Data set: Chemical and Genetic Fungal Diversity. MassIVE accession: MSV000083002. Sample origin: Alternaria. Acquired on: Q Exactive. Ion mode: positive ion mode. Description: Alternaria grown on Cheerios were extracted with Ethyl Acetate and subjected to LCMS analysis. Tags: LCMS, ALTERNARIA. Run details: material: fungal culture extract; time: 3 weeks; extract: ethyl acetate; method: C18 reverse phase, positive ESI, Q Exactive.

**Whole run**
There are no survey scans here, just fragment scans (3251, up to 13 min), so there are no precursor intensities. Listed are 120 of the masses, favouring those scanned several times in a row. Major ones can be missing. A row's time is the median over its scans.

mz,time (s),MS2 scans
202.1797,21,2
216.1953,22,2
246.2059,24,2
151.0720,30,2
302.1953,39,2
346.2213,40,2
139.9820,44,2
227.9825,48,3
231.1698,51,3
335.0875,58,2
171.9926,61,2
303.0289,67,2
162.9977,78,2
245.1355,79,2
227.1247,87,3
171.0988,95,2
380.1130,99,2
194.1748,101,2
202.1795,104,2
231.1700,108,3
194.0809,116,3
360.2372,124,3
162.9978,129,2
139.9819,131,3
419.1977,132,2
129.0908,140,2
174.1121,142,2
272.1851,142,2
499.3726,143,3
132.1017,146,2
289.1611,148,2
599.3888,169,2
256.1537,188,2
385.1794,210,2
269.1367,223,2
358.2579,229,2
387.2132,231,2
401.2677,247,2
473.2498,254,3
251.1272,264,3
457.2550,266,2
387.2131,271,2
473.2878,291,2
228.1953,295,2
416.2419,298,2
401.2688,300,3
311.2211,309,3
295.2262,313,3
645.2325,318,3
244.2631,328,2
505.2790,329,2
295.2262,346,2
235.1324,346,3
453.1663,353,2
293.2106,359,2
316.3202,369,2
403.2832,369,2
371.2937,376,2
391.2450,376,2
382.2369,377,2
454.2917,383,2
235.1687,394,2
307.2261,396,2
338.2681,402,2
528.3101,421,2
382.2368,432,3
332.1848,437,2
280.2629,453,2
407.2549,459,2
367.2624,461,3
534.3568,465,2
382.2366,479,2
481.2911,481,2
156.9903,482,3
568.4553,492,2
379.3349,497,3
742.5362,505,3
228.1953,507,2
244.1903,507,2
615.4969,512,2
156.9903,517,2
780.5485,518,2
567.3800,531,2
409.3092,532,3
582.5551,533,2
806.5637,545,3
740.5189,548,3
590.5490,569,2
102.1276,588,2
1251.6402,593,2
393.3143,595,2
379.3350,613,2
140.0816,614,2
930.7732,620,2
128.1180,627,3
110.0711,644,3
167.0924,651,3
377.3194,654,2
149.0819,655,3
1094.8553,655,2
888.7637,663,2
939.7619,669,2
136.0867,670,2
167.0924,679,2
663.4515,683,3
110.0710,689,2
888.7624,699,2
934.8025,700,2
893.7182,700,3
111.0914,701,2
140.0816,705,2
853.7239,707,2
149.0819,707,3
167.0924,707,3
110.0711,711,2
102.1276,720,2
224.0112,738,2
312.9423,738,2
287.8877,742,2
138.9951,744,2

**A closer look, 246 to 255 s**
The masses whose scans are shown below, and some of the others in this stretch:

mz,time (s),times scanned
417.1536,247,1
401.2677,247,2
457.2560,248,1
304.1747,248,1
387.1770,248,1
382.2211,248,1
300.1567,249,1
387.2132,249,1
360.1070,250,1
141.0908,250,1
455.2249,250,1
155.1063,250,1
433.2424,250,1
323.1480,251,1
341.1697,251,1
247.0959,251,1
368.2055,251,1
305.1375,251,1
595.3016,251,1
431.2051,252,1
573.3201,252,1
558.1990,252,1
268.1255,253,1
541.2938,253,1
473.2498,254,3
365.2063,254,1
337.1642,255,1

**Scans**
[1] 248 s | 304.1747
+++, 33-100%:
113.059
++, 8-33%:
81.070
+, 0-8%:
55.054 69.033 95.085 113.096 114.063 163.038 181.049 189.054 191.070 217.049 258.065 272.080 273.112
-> Ion formula C14H26NO6+; adduct and structure open. Confidence 0.99. Class: Carboxylic acids and derivatives.
Fragment ions:
113.096 = C7H13O+ (C7H13NO5 lost)
113.059 = C6H9O2+ (C8H17NO4 lost)
81.070 = C6H9+

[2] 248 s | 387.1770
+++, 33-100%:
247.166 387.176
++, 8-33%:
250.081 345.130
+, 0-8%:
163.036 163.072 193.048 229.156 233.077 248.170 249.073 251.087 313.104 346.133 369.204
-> C20H28NaO6+; most likely C20H28O6 as [M+Na]+. No structure assigned. Confidence 1.00.
Fragment ions:
387.176 = precursor
345.130 = C17H22NaO6+ (C3H6 lost)
250.081 = C11H15NaO5+•
249.073 = C11H14NaO5+ (C9H14O lost)
247.166 = C14H24NaO2+ (C6H4O4 lost)
233.077 = C11H14NaO4+ (C9H14O2 lost)
229.156 = C14H22NaO+ (C6H6O5 lost)
163.036 = C7H8NaO3+

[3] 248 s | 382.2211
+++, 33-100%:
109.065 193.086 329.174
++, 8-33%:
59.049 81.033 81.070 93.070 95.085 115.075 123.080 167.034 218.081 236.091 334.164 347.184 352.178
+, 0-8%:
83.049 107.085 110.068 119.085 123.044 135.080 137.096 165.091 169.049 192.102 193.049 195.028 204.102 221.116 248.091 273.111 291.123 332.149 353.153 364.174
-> Elutes with scan 2, and together they fit one molecule, C20H28O6, as [M+Na]+ there and [M+NH4]+ here. That would make the ion C20H32NO6+.
Fragment ions:
347.184 = C20H27O5+ (H2O + NH3 lost)
334.164 = C18H24NO5+
329.174 = C20H25O4+ (2 H2O + NH3 lost)
236.091 = C12H14NO4+ (C8H18O2 lost)
221.116 = C13H17O3+ (C7H15NO3 lost)
204.102 = C12H14NO2+ (C8H18O4 lost)
195.028 = C9H7O5+ (C11H25NO lost)
193.086 = C11H13O3+ (C9H19NO3 lost)
193.049 = C10H9O4+ (C10H23NO2 lost)
192.102 = C11H14NO2+ (C9H18O4 lost)
169.049 = C8H9O4+
167.034 = C8H7O4+
165.091 = C10H13O2+
137.096 = C9H13O+
135.080 = C9H11O+
123.080 = C8H11O+
123.044 = C7H7O2+
119.085 = C9H11+
115.075 = C6H11O2+
109.065 = C7H9O+
107.085 = C8H11+
95.085 = C7H11+
93.070 = C7H9+
83.049 = C5H7O+
81.070 = C6H9+
81.033 = C5H5O+
59.049 = C3H7O+

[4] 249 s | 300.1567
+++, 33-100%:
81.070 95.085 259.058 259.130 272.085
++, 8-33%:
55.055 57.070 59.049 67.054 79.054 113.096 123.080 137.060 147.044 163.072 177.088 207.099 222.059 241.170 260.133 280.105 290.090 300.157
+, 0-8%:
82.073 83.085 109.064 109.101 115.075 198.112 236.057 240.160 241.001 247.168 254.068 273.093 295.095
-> Ion formula probably C16H23NNaO3+. This scan alone may not settle the call. Confidence 0.68.
Fragment ions:
300.157 = precursor
259.130 = C14H20NaO3+ (C2H3N lost)
247.168 = C16H23O2+ (NNaO lost)
207.099 = C10H16NaO3+ (C6H7N lost)
198.112 = C10H16NO3+ (C6H7Na lost)
177.088 = C9H14NaO2+ (C7H9NO lost)
163.072 = C8H12NaO2+ (C8H11NO lost)
147.044 = C9H7O2+ (C7H16NNaO lost)
137.060 = C8H9O2+ (C8H14NNaO lost)
123.080 = C8H11O+ (C8H12NNaO2 lost)
115.075 = C6H11O2+ (C10H12NNaO lost)
113.096 = C7H13O+ (C9H10NNaO2 lost)
109.101 = C8H13+ (C8H10NNaO3 lost)
109.064 = C7H9O+ (C9H14NNaO2 lost)
95.085 = C7H11+
83.085 = C6H11+
81.070 = C6H9+
79.054 = C6H7+
67.054 = C5H7+
59.049 = C3H7O+
57.070 = C4H9+
55.055 = C4H7+

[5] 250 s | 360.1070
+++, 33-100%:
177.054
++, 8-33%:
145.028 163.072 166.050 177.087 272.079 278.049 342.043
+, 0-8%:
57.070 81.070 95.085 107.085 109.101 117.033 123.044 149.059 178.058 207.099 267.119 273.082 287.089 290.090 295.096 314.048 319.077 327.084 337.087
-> Ion formula probably C18H18NO7+. This scan alone may not settle the call. Confidence 0.79.
Fragment ions:
177.054 = C10H9O3+ (C8H9NO4 lost)
166.050 = C8H8NO3+ (C10H10O4 lost)
145.028 = C9H5O2+
95.085 = C7H11+
81.070 = C6H9+

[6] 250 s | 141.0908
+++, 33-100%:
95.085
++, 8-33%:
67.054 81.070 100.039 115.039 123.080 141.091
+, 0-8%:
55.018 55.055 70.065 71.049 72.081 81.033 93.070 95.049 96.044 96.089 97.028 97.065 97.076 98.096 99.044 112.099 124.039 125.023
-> Ion formula C8H13O2+; adduct and structure open. Confidence 1.00.
Fragment ions:
141.091 = precursor
123.080 = C8H11O+ (H2O lost)
97.065 = C6H9O+ (C2H4O lost)
97.028 = C5H5O2+ (C3H8 lost)
95.085 = C7H11+ (CH2O2 lost)
81.070 = C6H9+ (C2H4O2 lost)
81.033 = C5H5O+ (C3H8O lost)
67.054 = C5H7+ (C3H6O2 lost)

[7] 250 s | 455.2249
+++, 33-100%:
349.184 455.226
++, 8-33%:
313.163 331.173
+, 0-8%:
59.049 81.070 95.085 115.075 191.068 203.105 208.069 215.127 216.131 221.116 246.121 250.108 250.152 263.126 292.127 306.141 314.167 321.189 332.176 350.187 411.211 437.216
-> Tentatively CC(C)CC1NC(=O)C(C)N(C)C(=O)CNC(=O)C(C(O)c2ccccc2)N(C)C1=O or a related isomer (C22H32N4O5, [M+Na]+). Confidence 0.50.
Fragment ions:
455.226 = precursor
349.184 = C15H26N4NaO4+ (C7H6O lost)
331.173 = C15H24N4NaO3+ (C7H8O2 lost)
321.189 = C14H26N4NaO3+ (C8H6O2 lost)
313.163 = C15H22N4NaO2+ (C7H10O3 lost)
306.141 = C13H21N3NaO4+ (C9H11NO lost)
221.116 = C13H17O3+

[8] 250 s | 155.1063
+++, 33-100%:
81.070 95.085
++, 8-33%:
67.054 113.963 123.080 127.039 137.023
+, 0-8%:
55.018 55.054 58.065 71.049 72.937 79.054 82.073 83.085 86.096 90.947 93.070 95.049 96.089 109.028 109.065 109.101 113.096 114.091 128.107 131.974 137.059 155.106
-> Ion formula C9H15O2+; adduct and structure open. Confidence 1.00.
Fragment ions:
155.106 = precursor
123.080 = C8H11O+ (CH4O lost)
109.101 = C8H13+ (CH2O2 lost)
109.065 = C7H9O+ (C2H6O lost)
95.085 = C7H11+ (C2H4O2 lost)
81.070 = C6H9+ (C3H6O2 lost)
79.054 = C6H7+ (C3H8O2 lost)
67.054 = C5H7+ (C4H8O2 lost)

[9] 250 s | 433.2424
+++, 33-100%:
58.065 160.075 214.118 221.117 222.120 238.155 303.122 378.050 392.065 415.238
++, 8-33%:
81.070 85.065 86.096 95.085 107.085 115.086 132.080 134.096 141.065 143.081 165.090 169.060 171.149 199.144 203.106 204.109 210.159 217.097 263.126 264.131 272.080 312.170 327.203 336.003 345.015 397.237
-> Comes out with scan 7, and together they fit one molecule, C22H32N4O5, as [M+Na]+ there and [M+H]+ here. That would make the ion C22H33N4O5+.
Fragment ions:
327.203 = C15H27N4O4+ (C7H6O lost)
312.170 = C18H22N3O2+ (C4H11NO3 lost)
303.122 = C17H19O5+ (C5H14N4 lost)
263.126 = C15H19O4+ (C7H14N4O lost)
238.155 = C12H20N3O2+ (C10H13NO3 lost)
221.117 = C13H17O3+
217.097 = C12H13N2O2+
214.118 = C9H16N3O3+
210.159 = C11H20N3O+
203.106 = C13H15O2+
199.144 = C10H19N2O2+
171.149 = C9H19N2O+
169.060 = C7H9N2O3+
165.090 = C10H13O2+
160.075 = C10H10NO+
143.081 = C6H11N2O2+
141.065 = C6H9N2O2+
134.096 = C9H12N+
132.080 = C9H10N+
115.086 = C5H11N2O+
107.085 = C8H11+
95.085 = C7H11+
86.096 = C5H12N+
85.065 = C5H9O+
81.070 = C6H9+
58.065 = C3H8N+
Chance of each structure for C22H32N4O5 [M+H]+:
CC(C)CC1NC(=O)C(C)N(C)C(=O)CNC(=O)C(C(O)c2ccccc2)N(C)C1=O, p=0.26
CC(C)CC1NC(=O)CNC(=O)C(C)N(C)C(=O)C(C(O)c2ccccc2)N(C)C1=O, p=0.03
none of these, p=0.71

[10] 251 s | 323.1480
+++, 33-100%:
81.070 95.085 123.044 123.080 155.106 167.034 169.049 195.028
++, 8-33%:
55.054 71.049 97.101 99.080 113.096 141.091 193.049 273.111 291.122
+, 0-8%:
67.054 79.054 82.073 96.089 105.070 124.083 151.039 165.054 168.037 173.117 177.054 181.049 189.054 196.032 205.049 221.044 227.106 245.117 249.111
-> Ion formula C17H23O6+; adduct and structure open. Confidence 1.00.
Fragment ions:
291.122 = C16H19O5+ (CH4O lost)
273.111 = C16H17O4+
245.117 = C15H17O3+ (C2H6O3 lost)
195.028 = C9H7O5+ (C8H16O lost)
193.049 = C10H9O4+ (C7H14O2 lost)
189.054 = C11H9O3+ (C6H14O3 lost)
173.117 = C9H17O3+ (C8H6O3 lost)
169.049 = C8H9O4+ (C9H14O2 lost)
167.034 = C8H7O4+ (C9H16O2 lost)
155.106 = C9H15O2+ (C8H8O4 lost)
151.039 = C8H7O3+ (C9H16O3 lost)
141.091 = C8H13O2+ (C9H10O4 lost)
123.080 = C8H11O+
123.044 = C7H7O2+
113.096 = C7H13O+
99.080 = C6H11O+
97.101 = C7H13+
95.085 = C7H11+
81.070 = C6H9+
79.054 = C6H7+
71.049 = C4H7O+
67.054 = C5H7+
55.054 = C4H7+

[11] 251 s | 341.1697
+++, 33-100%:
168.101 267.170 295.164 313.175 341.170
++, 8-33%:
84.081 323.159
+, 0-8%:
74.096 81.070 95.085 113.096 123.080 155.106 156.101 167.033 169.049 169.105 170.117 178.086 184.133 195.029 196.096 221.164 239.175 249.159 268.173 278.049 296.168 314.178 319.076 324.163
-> C16H25N2O6+; most likely C16H24N2O6 as [M+H]+. No structure assigned. Confidence 0.86.
Fragment ions:
341.170 = precursor
323.159 = C16H23N2O5+ (H2O lost)
313.175 = C15H25N2O5+ (CO lost)
295.164 = C15H23N2O4+ (CH2O2 lost)
267.170 = C14H23N2O3+ (C2H2O3 lost)
249.159 = C14H21N2O2+ (C2H4O4 lost)
221.164 = C13H21N2O+ (C3H4O5 lost)
196.096 = C10H14NO3+ (C6H11NO3 lost)
184.133 = C10H18NO2+ (C6H7NO4 lost)
168.101 = C9H14NO2+ (C7H11NO4 lost)
156.101 = C8H14NO2+ (C8H11NO4 lost)
155.106 = C9H15O2+ (C7H10N2O4 lost)
123.080 = C8H11O+
95.085 = C7H11+
84.081 = C5H10N+
81.070 = C6H9+
74.096 = C4H12N+

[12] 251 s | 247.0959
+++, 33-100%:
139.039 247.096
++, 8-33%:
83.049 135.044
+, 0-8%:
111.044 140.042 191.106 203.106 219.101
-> Ion formula C14H15O4+; adduct and structure open. Confidence 1.00.
Fragment ions:
247.096 = precursor
219.101 = C13H15O3+ (CO lost)
203.106 = C13H15O2+ (CO2 lost)
139.039 = C7H7O3+ (C7H8O lost)
135.044 = C8H7O2+ (C6H8O2 lost)
83.049 = C5H7O+ (C9H8O3 lost)

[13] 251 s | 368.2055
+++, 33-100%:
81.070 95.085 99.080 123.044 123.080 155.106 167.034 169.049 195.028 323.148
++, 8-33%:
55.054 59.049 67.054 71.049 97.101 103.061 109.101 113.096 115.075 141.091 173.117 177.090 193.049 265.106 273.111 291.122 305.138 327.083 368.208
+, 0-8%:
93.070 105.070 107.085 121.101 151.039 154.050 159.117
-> Ion formula probably C19H30NO6+. Confidence 0.81.
Fragment ions:
368.208 = precursor
323.148 = C17H23O6+ (C2H7N lost)
305.138 = C17H21O5+
291.122 = C16H19O5+
273.111 = C16H17O4+
265.106 = C14H17O5+ (C5H13NO lost)
195.028 = C9H7O5+ (C10H23NO lost)
193.049 = C10H9O4+ (C9H21NO2 lost)
177.090 = C11H13O2+ (C8H17NO4 lost)
173.117 = C9H17O3+ (C10H13NO3 lost)
169.049 = C8H9O4+ (C11H21NO2 lost)
167.034 = C8H7O4+
159.117 = C12H15+
155.106 = C9H15O2+
154.050 = C7H8NO3+
151.039 = C8H7O3+
141.091 = C8H13O2+
123.080 = C8H11O+
123.044 = C7H7O2+
121.101 = C9H13+
115.075 = C6H11O2+
113.096 = C7H13O+
109.101 = C8H13+
107.085 = C8H11+
105.070 = C8H9+
99.080 = C6H11O+
97.101 = C7H13+
95.085 = C7H11+
93.070 = C7H9+
81.070 = C6H9+
71.049 = C4H7O+
67.054 = C5H7+
59.049 = C3H7O+
55.054 = C4H7+

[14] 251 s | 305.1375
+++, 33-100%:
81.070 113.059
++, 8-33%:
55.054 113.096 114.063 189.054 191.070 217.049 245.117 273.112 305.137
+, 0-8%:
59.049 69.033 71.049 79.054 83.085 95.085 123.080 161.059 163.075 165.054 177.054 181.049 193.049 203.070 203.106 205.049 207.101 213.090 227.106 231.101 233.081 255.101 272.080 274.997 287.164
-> Ion formula C17H21O5+; adduct and structure open. Confidence 0.99.
Fragment ions:
305.137 = precursor
273.112 = C16H17O4+ (CH4O lost)
255.101 = C16H15O3+
245.117 = C15H17O3+ (C2H4O2 lost)
231.101 = C14H15O3+ (C3H6O2 lost)
227.106 = C15H15O2+ (C2H6O3 lost)
217.049 = C12H9O4+ (C5H12O lost)
205.049 = C11H9O4+ (C6H12O lost)
203.106 = C13H15O2+ (C4H6O3 lost)
203.070 = C12H11O3+ (C5H10O2 lost)
193.049 = C10H9O4+ (C7H12O lost)
191.070 = C11H11O3+ (C6H10O2 lost)
189.054 = C11H9O3+ (C6H12O2 lost)
163.075 = C10H11O2+ (C7H10O3 lost)
113.096 = C7H13O+ (C10H8O4 lost)
113.059 = C6H9O2+ (C11H12O3 lost)
95.085 = C7H11+
81.070 = C6H9+
69.033 = C4H5O+
59.049 = C3H7O+
55.054 = C4H7+
Chance of each structure for C17H22O6 [M+H-H2O]+:
COC1CCCC(C)OC(=O)Cc2cc(O)cc(O)c2C(=O)C1, p=0.13
7-methoxyresorcylide, COC1CCCC(C)OC(=O)c2c(O)cc(O)cc2CC(=O)C1, p=0.07
none of these, p=0.80

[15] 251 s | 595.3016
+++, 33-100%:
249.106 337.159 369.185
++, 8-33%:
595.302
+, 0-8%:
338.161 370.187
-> Ion formula probably C36H44NaO6+. Another ion of the same compound would help confirm this. Confidence 0.82.
Fragment ions:
595.302 = precursor
369.185 = C26H25O2+
337.159 = C25H21O+

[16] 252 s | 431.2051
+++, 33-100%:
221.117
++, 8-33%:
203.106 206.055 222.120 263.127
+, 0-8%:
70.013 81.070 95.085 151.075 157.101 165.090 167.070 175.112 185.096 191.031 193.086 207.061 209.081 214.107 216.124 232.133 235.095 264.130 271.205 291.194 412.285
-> Ion formula probably C24H31O7+. Confidence 0.87.
Fragment ions:
263.127 = C15H19O4+ (C9H12O3 lost)
221.117 = C13H17O3+
209.081 = C11H13O4+
203.106 = C13H15O2+
185.096 = C13H13O+

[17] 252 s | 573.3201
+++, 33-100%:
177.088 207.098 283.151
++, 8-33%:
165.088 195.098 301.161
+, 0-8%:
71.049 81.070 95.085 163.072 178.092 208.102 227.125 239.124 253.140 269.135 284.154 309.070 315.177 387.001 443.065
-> Fragments with one fitting formula: 81.070 C6H9+.

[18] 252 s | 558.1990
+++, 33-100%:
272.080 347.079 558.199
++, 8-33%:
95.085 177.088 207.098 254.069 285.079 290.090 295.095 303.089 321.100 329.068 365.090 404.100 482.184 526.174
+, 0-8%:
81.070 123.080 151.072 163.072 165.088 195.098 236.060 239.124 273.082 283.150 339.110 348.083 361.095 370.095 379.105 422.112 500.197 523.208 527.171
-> Losses from the precursor: CH4O to 526.174. Fragments with one fitting formula: 123.080 C8H11O+, 95.085 C7H11+, 81.070 C6H9+. Formula candidates: C32H29N3NaO5+ 0.10.

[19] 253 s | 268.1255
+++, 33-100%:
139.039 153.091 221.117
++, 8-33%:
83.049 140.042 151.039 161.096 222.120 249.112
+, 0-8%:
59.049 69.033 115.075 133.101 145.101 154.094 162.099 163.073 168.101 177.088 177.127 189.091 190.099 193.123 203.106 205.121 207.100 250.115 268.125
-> Fragments with one fitting formula: 83.049 C5H7O+, 59.049 C3H7O+.

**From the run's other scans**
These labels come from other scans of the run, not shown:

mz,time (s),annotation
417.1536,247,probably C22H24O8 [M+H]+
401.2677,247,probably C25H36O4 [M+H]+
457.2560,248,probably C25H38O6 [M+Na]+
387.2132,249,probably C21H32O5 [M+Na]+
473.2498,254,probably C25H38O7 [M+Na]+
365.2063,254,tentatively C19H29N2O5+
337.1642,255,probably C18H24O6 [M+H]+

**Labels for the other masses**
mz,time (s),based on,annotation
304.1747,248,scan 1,C14H26NO6+
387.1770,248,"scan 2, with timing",probably [M+Na]+ of the molecule that gives 382.2211 (C20H28O6)
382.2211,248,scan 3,probably C20H28O6 [M+NH4]+
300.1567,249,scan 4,tentatively C16H23NNaO3+
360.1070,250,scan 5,tentatively C18H18NO7+
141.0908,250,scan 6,C8H13O2+
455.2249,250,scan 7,"tentatively CC(C)CC1NC(=O)C(C)N(C)C(=O)CNC(=O)C(C(O)c2ccccc2)N(C)C1=O or an isomer, C22H32N4O5 [M+Na]+"
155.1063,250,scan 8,C9H15O2+
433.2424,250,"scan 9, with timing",probably [M+H]+ of the molecule that gives 455.2249 (C22H32N4O5)
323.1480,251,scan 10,C17H23O6+
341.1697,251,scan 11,probably C16H24N2O6 [M+H]+
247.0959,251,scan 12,C14H15O4+
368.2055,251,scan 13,tentatively C19H30NO6+
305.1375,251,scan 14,C17H21O5+
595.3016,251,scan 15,tentatively C36H44NaO6+
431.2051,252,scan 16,tentatively C24H31O7+
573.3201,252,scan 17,not assigned
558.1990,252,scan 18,not assigned
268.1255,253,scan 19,not assigned
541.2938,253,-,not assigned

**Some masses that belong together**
- At 248 s, 2 masses probably come from one molecule, C20H28O6: 382.2211 [M+NH4]+ and 387.1770 [M+Na]+.
- At 250 s, 2 masses probably come from one molecule, tentatively CC(C)CC1NC(=O)C(C)N(C)C(=O)CNC(=O)C(C(O)c2ccccc2)N(C)C1=O or an isomer (C22H32N4O5): 455.2249 [M+Na]+ and 433.2424 [M+H]+.